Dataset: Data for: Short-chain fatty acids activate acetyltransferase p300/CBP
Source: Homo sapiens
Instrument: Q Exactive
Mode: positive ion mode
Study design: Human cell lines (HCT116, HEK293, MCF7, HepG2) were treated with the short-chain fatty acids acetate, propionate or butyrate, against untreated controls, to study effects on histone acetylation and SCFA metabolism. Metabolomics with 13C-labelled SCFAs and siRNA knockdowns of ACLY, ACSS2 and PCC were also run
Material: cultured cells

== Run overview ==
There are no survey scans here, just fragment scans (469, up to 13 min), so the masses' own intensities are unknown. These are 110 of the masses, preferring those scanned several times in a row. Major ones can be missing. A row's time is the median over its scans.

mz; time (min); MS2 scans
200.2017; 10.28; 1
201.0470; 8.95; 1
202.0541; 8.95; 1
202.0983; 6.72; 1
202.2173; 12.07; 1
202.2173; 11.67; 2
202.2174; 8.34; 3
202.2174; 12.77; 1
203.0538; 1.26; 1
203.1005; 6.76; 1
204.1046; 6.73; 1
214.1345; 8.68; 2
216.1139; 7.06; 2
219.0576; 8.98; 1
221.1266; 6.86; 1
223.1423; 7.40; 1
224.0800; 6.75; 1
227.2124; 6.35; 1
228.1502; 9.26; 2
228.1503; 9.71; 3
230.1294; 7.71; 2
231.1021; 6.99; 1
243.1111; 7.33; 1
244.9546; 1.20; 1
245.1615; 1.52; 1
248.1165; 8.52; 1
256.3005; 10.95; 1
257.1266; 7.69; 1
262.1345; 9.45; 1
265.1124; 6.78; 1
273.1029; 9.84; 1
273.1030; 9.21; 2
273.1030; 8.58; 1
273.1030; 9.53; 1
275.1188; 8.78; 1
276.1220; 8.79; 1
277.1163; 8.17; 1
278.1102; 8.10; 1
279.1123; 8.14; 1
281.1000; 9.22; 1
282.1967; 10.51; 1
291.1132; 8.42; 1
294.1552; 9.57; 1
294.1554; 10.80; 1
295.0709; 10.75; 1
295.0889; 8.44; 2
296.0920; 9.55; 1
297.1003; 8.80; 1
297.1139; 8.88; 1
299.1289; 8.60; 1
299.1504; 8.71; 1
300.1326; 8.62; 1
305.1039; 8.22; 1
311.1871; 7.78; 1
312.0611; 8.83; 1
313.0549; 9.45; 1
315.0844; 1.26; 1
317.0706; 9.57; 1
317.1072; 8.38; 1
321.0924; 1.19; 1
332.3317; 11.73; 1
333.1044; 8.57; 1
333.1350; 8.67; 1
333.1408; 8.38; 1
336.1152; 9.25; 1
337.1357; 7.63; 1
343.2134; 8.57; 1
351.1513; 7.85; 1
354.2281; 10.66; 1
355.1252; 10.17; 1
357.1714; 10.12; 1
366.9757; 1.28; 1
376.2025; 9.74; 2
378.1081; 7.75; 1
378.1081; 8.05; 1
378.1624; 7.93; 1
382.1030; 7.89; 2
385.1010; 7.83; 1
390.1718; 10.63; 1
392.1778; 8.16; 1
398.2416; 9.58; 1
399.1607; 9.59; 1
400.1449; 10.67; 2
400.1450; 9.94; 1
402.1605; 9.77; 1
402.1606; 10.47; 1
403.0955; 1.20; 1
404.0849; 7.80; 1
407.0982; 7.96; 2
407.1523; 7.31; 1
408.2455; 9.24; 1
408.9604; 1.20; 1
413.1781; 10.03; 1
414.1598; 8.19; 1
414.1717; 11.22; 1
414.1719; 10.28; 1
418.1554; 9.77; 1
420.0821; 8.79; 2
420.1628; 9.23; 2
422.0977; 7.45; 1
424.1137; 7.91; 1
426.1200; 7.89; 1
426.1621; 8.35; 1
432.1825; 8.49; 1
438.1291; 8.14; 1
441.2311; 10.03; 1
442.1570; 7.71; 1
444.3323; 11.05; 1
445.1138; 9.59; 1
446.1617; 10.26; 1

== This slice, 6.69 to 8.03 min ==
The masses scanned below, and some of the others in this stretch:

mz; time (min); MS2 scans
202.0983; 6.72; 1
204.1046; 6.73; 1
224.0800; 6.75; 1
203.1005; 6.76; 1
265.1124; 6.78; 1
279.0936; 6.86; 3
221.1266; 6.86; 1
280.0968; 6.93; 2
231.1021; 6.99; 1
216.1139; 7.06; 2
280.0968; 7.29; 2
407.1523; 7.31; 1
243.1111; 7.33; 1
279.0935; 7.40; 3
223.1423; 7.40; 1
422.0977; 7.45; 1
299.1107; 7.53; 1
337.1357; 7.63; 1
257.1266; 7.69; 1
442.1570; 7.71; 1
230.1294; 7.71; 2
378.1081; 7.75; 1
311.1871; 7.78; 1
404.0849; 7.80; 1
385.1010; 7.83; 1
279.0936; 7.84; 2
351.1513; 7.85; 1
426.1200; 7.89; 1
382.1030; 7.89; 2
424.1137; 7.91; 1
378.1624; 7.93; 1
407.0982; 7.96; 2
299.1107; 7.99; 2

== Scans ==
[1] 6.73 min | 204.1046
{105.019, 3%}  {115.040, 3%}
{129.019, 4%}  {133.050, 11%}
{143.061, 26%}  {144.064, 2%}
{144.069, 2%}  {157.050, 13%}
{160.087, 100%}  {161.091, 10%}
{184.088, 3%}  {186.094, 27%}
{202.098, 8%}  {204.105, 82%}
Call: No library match. No confident formula. Neutral losses: H2O to 186.094.

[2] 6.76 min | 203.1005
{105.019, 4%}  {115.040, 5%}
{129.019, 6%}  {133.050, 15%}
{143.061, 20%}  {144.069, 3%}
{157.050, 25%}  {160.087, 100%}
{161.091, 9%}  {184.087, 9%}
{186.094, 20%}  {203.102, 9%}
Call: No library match. No confident formula.

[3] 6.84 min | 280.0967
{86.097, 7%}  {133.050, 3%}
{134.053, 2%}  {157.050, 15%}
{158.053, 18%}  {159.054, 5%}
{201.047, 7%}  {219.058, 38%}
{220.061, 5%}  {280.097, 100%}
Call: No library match. No confident formula.

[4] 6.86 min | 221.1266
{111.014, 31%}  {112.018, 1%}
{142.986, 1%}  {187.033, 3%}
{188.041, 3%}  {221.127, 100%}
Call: Composition C10H18N2NaO2+; not identified further. This ion alone may not settle the call.

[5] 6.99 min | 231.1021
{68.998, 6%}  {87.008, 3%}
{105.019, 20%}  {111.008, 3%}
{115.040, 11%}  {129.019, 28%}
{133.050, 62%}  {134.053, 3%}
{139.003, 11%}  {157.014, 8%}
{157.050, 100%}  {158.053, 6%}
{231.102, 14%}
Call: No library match. No confident formula.

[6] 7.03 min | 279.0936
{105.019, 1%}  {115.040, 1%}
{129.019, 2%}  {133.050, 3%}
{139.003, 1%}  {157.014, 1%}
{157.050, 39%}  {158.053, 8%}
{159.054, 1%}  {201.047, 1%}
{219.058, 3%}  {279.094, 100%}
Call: Best ion formula, uncertain: C18H16OP+.

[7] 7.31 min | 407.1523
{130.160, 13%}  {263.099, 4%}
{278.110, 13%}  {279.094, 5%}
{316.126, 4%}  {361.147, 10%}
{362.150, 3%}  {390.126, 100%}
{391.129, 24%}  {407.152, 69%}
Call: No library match. Ranked ion formulas (unconfirmed): C16H28ClN4O4S+ 0.13; C17H28KN4O3S+ 0.09. Neutral losses: NH3 to 390.126, CH2O2 to 361.147, C5H7NO3 to 278.110. Small ions: 130.160 C8H20N+.

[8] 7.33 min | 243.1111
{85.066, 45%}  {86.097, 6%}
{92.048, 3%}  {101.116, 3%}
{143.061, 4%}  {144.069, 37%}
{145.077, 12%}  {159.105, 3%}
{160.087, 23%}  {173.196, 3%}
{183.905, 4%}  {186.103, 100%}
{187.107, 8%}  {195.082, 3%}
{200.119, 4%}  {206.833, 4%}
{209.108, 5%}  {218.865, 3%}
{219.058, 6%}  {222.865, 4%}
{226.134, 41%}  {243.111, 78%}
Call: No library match. No confident formula. Small ions: 145.077 C9H9N2+.

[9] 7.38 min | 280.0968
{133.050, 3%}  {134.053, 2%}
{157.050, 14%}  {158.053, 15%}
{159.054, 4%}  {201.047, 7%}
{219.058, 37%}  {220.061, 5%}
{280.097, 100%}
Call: Best ion formula, uncertain: C18H16OP+. The selected precursor is its M+1 isotope peak.

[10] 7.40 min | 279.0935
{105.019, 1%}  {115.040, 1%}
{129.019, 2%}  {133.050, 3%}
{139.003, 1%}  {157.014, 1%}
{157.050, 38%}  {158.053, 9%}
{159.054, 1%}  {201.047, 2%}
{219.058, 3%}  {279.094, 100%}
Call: Best ion formula, uncertain: C18H16OP+.

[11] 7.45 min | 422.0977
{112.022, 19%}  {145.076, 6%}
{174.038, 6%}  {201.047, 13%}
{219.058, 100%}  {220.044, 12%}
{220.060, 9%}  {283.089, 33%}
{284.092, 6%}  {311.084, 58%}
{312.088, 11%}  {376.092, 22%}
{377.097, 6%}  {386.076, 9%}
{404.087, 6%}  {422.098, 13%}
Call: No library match. No confident formula. Neutral losses: CH2O2 to 376.092. Small ions: 145.076 C9H9N2+.

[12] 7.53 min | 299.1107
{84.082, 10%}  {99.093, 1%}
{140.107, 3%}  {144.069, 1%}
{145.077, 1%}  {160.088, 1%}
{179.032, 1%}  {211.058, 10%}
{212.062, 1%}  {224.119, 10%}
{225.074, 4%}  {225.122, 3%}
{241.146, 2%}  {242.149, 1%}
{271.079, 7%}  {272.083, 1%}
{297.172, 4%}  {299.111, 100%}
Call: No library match. No confident formula. Neutral losses: C2H4 to 271.079. Small ions: 160.088 C9H10N3+, 145.077 C9H9N2+, 140.107 C8H14NO+, 99.093 C5H11N2+.

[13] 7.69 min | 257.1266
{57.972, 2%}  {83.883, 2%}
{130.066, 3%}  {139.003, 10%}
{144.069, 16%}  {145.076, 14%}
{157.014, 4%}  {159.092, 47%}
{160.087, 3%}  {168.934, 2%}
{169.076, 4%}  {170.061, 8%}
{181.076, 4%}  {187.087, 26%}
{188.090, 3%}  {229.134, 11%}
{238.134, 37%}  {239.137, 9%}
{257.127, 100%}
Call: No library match. No confident formula. Small ions: 159.092 C10H11N2+, 145.076 C9H9N2+, 130.066 C9H8N+.

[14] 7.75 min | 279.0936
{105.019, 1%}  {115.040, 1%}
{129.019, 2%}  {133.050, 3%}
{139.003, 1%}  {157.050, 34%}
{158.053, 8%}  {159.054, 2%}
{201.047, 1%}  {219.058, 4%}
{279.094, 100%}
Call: Best ion formula, uncertain: C18H16OP+.

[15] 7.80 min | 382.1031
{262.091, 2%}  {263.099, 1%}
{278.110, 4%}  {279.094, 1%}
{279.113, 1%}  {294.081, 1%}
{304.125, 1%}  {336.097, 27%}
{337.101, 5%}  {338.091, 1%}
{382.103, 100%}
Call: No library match. Ranked ion formulas (unconfirmed): C20H17FN3O2S+ 0.09. Neutral losses: CH2O2 to 336.097.

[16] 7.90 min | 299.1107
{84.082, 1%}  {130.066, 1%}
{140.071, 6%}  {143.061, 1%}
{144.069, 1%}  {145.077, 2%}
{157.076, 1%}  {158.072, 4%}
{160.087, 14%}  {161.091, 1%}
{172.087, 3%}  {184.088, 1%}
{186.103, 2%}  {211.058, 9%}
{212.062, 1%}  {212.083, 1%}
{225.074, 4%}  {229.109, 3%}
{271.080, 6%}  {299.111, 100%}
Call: Likely Triethyl citrate, CCOC(=O)CC(O)(CC(=O)OCC)C(=O)OCC (C12H20O7, [M+Na]+). Class: Carboxylic acids and derivatives.
Chance of each structure for C12H20O7 [M+Na]+: Triethyl citrate, CCOC(=O)CC(O)(CC(=O)OCC)C(=O)OCC 71% | other 29%
Fragment ions: m/z 211.058 C8H12NaO5+ (C4H8O2 lost) | m/z 225.074 C9H14NaO5+ (C3H6O2 lost) | m/z 271.080 C10H16NaO7+ (C2H4 lost) | m/z 299.111 C12H20NaO7+ precursor

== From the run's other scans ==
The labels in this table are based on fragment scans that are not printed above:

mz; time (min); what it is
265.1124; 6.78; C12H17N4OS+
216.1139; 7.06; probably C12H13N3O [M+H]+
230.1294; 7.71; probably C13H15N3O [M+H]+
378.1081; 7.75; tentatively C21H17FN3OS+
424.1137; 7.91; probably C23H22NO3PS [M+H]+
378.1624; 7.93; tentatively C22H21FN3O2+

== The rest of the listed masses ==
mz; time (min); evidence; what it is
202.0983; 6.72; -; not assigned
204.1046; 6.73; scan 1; not assigned
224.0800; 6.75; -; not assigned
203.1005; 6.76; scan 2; not assigned
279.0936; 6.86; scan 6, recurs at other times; tentatively C18H16OP+ (perhaps background, or a peak's tail)
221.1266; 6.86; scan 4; probably C10H18N2NaO2+
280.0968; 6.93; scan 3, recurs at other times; not assigned (perhaps background, or a peak's tail)
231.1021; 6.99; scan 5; not assigned
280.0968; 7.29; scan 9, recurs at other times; perhaps an isotope peak of C18H16OP+ (perhaps background, or a peak's tail)
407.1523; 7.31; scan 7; not assigned
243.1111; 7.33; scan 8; not assigned
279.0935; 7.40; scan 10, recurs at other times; tentatively C18H16OP+ (perhaps background, or a peak's tail)
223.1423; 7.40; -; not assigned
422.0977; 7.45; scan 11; not assigned
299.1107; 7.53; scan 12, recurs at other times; not assigned (perhaps background, or a peak's tail)
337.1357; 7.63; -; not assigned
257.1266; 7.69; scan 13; not assigned
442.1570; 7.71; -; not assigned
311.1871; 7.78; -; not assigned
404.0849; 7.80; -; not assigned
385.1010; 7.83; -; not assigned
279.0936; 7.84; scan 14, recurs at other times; tentatively C18H16OP+ (perhaps background, or a peak's tail)
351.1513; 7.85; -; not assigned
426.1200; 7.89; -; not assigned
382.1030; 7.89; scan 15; not assigned
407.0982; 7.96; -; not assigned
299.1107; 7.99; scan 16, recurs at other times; likely Triethyl citrate, C12H20O7 [M+Na]+, usually a lab contaminant (perhaps background, or a peak's tail)